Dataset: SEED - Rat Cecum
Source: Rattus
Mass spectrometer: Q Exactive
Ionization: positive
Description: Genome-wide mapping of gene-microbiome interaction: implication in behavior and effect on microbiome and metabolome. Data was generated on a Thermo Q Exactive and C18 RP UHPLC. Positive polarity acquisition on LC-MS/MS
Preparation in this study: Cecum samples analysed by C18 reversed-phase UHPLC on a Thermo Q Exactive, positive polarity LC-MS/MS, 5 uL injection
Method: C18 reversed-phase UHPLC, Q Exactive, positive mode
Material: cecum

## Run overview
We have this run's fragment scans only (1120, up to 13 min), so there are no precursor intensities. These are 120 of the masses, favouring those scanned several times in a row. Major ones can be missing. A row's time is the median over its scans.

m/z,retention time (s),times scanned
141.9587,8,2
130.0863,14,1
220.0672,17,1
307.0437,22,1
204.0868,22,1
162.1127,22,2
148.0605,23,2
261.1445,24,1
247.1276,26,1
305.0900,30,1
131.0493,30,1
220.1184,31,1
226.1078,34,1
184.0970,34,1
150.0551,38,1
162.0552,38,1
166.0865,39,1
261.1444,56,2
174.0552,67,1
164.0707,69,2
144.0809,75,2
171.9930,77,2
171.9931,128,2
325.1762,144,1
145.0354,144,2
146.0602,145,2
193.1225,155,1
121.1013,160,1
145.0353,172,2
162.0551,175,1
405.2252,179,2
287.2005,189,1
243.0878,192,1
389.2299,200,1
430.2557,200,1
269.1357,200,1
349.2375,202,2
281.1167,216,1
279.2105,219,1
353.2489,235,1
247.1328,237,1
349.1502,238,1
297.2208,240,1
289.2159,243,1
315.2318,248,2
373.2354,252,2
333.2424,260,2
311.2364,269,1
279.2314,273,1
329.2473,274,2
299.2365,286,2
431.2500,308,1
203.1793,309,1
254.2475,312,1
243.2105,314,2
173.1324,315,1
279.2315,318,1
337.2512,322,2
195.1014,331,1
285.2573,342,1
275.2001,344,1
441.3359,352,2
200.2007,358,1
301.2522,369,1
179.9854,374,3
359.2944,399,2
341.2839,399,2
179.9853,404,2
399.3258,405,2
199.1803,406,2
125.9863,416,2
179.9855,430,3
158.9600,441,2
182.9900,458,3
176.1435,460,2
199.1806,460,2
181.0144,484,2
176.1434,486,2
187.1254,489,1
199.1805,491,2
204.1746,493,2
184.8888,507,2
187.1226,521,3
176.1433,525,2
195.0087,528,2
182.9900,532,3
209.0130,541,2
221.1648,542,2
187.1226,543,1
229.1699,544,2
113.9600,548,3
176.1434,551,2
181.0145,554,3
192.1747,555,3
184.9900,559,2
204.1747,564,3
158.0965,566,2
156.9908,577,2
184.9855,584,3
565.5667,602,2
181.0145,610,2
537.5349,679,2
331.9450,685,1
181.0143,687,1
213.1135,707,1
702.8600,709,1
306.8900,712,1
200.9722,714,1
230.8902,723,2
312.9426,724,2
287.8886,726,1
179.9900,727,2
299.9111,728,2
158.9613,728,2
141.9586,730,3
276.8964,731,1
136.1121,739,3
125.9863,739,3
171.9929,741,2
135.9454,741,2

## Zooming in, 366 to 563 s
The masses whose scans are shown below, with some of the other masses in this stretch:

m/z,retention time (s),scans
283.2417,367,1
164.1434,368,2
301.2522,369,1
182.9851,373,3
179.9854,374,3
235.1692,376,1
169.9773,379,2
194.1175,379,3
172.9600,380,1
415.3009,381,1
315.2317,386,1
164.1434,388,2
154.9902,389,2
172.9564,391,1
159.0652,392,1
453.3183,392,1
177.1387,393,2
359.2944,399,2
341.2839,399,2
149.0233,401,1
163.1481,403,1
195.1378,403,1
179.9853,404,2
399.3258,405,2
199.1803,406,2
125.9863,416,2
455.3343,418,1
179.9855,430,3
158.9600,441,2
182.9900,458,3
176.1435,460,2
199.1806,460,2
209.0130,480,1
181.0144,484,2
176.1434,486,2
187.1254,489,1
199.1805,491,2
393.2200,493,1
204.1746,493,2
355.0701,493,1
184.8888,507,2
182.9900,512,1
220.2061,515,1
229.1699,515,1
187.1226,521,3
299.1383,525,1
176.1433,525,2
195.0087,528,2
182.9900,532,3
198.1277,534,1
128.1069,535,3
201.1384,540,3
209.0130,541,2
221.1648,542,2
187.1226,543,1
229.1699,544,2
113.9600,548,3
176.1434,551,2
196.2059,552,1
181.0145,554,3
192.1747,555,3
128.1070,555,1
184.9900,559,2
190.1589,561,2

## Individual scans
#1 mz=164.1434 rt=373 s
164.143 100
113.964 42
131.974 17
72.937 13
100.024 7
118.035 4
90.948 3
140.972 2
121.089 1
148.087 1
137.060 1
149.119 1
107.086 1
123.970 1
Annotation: Reads as inorganic or metal-containing ion. This scan alone may not settle the call.

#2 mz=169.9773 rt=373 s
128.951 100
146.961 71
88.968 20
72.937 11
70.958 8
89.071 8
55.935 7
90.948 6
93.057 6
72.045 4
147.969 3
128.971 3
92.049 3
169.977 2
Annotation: Reads as inorganic or metal-containing ion.

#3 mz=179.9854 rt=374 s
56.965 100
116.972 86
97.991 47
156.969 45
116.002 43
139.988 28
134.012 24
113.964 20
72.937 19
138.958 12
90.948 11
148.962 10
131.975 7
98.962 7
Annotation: Reads as inorganic or metal-containing ion.

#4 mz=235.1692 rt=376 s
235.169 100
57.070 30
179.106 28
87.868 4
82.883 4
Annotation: Ion C15H23O2+, likely [M+H]+ of C15H22O2; structure open.
Peak assignments: 57.070 = C4H9+ loss of C11H14O2 | 179.106 = C11H15O2+ loss of C4H8 | 235.169 = precursor
Candidates for C15H22O2 [M+H]+, with the chance of each: 3,5-Ditert-butyl-4-hydroxybenzaldehyde, CC(C)(C)c1cc(C=O)cc(C(C)(C)C)c1O, p=0.44 | 3,5-Di-tert-butylsalicylaldehyde, CC(C)(C)c1cc(C=O)c(O)c(C(C)(C)C)c1, p=0.10 | something else, p=0.46

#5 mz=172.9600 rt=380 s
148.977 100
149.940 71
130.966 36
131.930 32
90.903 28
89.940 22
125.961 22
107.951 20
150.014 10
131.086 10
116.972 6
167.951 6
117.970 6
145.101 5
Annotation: Reads as inorganic or metal-containing ion.

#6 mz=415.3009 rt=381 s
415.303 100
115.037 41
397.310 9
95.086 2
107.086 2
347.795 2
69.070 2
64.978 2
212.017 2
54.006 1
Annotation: Best ion formula, uncertain: C21H44NaO6+. This scan alone may not settle the call.
Peak assignments: 69.070 = C5H9+ | 95.086 = C7H11+ | 107.086 = C8H11+ | 115.037 = C3H8NaO3+ | 415.303 = precursor

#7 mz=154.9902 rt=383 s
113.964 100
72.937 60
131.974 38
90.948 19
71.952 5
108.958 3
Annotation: Reads as inorganic or metal-containing ion.

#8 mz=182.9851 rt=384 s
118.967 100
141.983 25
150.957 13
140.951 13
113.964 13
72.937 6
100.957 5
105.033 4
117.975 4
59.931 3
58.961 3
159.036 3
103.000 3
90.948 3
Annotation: Reads as inorganic or metal-containing ion.

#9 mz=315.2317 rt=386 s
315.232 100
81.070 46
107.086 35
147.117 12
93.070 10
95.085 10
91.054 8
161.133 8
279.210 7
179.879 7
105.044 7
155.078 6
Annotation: Ion C21H31O2+, likely [M+H]+ of C21H30O2; structure open.
Peak assignments: 81.070 = C6H9+ | 91.054 = C7H7+ | 93.070 = C7H9+ | 95.085 = C7H11+ | 107.086 = C8H11+ | 147.117 = C11H15+ loss of C10H16O2 | 161.133 = C12H17+ loss of C9H14O2 | 279.210 = C21H27+ loss of 2 H2O | 315.232 = precursor
Candidates for C21H30O2 [M+H]+, with the chance of each: CC12CCC=CC1=CCC1C2CCC2(C)C(C(=O)CO)CCC12, p=0.08 | CC12CCCC=C1CCC1C2CCC2(C)C(=CC(=O)O)CCC12, p=0.06 | progesterone, CC(=O)C1CCC2C3CCC4=CC(=O)CCC4(C)C3CCC12C, p=0.05 | C=C1C=C2CCC3C(CCC4(C)C(C(=O)O)CCC34)C2(C)CC1, p=0.03 | something else, p=0.78

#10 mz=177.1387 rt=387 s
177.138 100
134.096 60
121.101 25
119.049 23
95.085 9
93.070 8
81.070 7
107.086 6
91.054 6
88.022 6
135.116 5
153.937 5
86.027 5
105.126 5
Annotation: Ion C11H17N2+, likely [M+H]+ of C11H16N2; structure open.
Peak assignments: 81.070 = C6H9+ loss of C5H8N2 | 91.054 = C7H7+ loss of C4H10N2 | 93.070 = C7H9+ loss of C4H8N2 | 95.085 = C7H11+ loss of C4H6N2 | 107.086 = C8H11+ loss of C3H6N2 | 121.101 = C9H13+ loss of C2H4N2 | 134.096 = C9H12N+ loss of C2H5N | 177.138 = precursor
Candidates for C11H16N2 [M+H]+, with the chance of each: 1-(3-Methylphenyl)piperazine, Cc1cccc(N2CCNCC2)c1, p=0.10 | 1-(4-methylphenyl)piperazine, Cc1ccc(N2CCNCC2)cc1, p=0.06 | Ortho-Methylphenylpiperazine, Cc1ccccc1N1CCNCC1, p=0.04 | something else, p=0.80

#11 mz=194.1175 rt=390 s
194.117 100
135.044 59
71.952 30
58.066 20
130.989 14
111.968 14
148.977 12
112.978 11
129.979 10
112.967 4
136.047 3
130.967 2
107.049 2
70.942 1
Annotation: Ion C11H16NO2+, likely [M]+ of C11H16NO2; structure open.

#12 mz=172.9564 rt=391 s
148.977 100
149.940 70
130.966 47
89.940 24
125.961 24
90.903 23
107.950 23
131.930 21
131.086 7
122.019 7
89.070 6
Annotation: Reads as inorganic or metal-containing ion.

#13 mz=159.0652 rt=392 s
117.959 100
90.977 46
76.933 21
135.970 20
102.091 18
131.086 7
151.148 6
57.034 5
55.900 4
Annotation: Reads as inorganic or metal-containing ion.

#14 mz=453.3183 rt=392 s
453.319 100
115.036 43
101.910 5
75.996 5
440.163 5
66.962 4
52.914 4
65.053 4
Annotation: Ion C24H46NaO6+, likely [M+Na]+ of C24H46O6; structure open. This scan alone may not settle the call.
Peak assignments: 115.036 = C3H8NaO3+ | 453.319 = precursor

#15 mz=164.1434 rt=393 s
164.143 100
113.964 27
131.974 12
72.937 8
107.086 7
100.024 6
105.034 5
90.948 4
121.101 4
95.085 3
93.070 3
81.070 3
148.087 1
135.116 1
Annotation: Reads as inorganic or metal-containing ion. This scan alone may not settle the call.

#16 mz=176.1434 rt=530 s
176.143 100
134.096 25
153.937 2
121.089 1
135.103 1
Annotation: The ion is C12H18N+.
Peak assignments: 134.096 = C9H12N+ loss of C3H6 | 176.143 = precursor

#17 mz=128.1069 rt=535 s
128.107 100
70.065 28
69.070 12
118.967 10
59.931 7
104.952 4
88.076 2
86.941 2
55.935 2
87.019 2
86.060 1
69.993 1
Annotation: The ion is C7H14NO+.
Peak assignments: 69.070 = C5H9+ loss of C2H5NO | 70.065 = C4H8N+ loss of C3H6O | 88.076 = C4H10NO+ loss of C3H4 | 128.107 = precursor
Candidates for C7H13NO [M+H]+, with the chance of each: 1-acetylpiperidine, CC(=O)N1CCCCC1, p=0.13 | something else, p=0.87

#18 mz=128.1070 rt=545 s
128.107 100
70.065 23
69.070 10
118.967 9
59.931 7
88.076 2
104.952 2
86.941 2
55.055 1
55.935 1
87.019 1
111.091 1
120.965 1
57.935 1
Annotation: The ion is C7H14NO+.
Peak assignments: 55.055 = C4H7+ loss of C3H7NO | 69.070 = C5H9+ loss of C2H5NO | 70.065 = C4H8N+ loss of C3H6O | 88.076 = C4H10NO+ loss of C3H4 | 128.107 = precursor
Candidates for C7H13NO [M+H]+, with the chance of each: 1-acetylpiperidine, CC(=O)N1CCCCC1, p=0.13 | something else, p=0.87

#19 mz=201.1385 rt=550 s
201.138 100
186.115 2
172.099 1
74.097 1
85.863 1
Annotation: Ion C13H17N2+, likely [M+H]+ of C13H16N2; structure open.
Peak assignments: 74.097 = C4H12N+ loss of C9H5N | 172.099 = C11H12N2+• | 186.115 = C12H14N2+• | 201.138 = precursor
Candidates for C13H16N2 [M+H]+, with the chance of each: 2-methyl-6-propylquinolin-4-amine, CCCc1ccc2nc(C)cc(N)c2c1, p=0.06 | 8-ethyl-2,4-dimethylquinolin-5-amine, CCc1ccc(N)c2c(C)cc(C)nc12, p=0.04 | something else, p=0.90

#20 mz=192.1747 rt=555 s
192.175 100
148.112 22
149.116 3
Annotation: The ion is C13H22N+.
Peak assignments: 148.112 = C10H14N+ loss of C3H8 | 192.175 = precursor

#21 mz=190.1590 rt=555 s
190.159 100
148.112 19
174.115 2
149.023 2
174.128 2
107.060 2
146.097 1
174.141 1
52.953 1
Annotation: The ion is C13H20N+.
Peak assignments: 146.097 = C10H12N+ loss of C3H8 | 148.112 = C10H14N+ loss of C3H6 | 174.128 = C12H16N+ loss of CH4 | 190.159 = precursor
Candidates for C13H19N [M+H]+, with the chance of each: 3,3-dimethyl-6-propan-2-yl-1,2-dihydroindole, CC(C)c1ccc2c(c1)NCC2(C)C, p=0.04 | 2-methyl-8-propan-2-yl-1,2,3,4-tetrahydroquinoline, CC1CCc2cccc(C(C)C)c2N1, p=0.04 | 3,3-dimethyl-7-propan-2-yl-1,2-dihydroindole, CC(C)c1cccc2c1NCC2(C)C, p=0.04 | something else, p=0.88

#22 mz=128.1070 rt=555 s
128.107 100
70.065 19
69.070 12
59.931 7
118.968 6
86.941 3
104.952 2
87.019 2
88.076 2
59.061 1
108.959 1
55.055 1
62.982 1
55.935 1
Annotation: The ion is C7H14NO+.
Peak assignments: 55.055 = C4H7+ loss of C3H7NO | 69.070 = C5H9+ loss of C2H5NO | 70.065 = C4H8N+ loss of C3H6O | 88.076 = C4H10NO+ loss of C3H4 | 128.107 = precursor
Candidates for C7H13NO [M+H]+, with the chance of each: 1-acetylpiperidine, CC(=O)N1CCCCC1, p=0.13 | something else, p=0.87

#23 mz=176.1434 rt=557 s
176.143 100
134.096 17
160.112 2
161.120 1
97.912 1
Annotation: The ion is C12H18N+.
Peak assignments: 134.096 = C9H12N+ loss of C3H6 | 160.112 = C11H14N+ loss of CH4 | 176.143 = precursor

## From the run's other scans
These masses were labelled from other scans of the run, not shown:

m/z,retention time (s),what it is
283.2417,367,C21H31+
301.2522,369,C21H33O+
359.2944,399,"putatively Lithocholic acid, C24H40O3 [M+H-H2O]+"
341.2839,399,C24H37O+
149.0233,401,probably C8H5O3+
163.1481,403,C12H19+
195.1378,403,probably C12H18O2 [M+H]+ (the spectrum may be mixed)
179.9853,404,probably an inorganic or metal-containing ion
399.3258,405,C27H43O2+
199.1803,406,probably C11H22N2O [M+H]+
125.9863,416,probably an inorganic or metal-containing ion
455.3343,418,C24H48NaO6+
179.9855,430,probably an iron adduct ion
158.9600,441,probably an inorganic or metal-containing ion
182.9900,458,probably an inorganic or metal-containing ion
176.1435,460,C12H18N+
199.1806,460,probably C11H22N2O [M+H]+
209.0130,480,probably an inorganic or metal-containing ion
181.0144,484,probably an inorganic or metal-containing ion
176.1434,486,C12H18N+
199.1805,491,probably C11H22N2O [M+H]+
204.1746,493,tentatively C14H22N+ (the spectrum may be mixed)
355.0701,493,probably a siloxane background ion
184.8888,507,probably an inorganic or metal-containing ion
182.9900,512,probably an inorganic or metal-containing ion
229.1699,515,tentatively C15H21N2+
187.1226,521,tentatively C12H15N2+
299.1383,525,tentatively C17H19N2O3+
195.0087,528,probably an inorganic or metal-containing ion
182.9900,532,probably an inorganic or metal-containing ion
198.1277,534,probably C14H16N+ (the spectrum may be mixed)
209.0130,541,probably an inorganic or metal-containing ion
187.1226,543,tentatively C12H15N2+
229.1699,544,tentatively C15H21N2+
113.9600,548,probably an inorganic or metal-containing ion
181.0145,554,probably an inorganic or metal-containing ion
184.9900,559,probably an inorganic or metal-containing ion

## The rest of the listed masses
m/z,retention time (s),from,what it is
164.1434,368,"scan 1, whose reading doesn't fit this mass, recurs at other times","not assigned (perhaps background, or a peak's tail)"
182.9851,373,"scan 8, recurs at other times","probably an inorganic or metal-containing ion (perhaps background, or a peak's tail)"
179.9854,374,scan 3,probably an inorganic or metal-containing ion
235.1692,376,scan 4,probably C15H22O2 [M+H]+
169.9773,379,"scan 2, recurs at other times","probably an inorganic or metal-containing ion (perhaps background, or a peak's tail)"
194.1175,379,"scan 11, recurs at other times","probably C11H16NO2 [M]+ (perhaps background, or a peak's tail)"
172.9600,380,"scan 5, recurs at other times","probably an inorganic or metal-containing ion (perhaps background, or a peak's tail)"
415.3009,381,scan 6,tentatively C21H44NaO6+
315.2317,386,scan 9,probably C21H30O2 [M+H]+
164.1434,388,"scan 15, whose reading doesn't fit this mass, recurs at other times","not assigned (perhaps background, or a peak's tail)"
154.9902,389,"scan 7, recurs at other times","probably an inorganic or metal-containing ion (perhaps background, or a peak's tail)"
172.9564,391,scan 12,probably an inorganic or metal-containing ion
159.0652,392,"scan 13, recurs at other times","probably an inorganic or metal-containing ion (perhaps background, or a peak's tail)"
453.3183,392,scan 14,probably C24H46O6 [M+Na]+
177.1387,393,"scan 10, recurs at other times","probably C11H16N2 [M+H]+ (perhaps background, or a peak's tail)"
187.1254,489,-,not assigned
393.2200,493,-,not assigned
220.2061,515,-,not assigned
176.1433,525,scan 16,C12H18N+
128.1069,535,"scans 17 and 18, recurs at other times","C7H14NO+ (perhaps background, or a peak's tail)"
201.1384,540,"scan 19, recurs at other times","probably C13H16N2 [M+H]+ (perhaps background, or a peak's tail)"
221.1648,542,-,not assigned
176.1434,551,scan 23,C12H18N+
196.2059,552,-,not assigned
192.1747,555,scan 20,C13H22N+
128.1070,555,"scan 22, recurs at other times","C7H14NO+ (perhaps background, or a peak's tail)"
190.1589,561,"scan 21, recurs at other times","C13H20N+ (perhaps background, or a peak's tail)"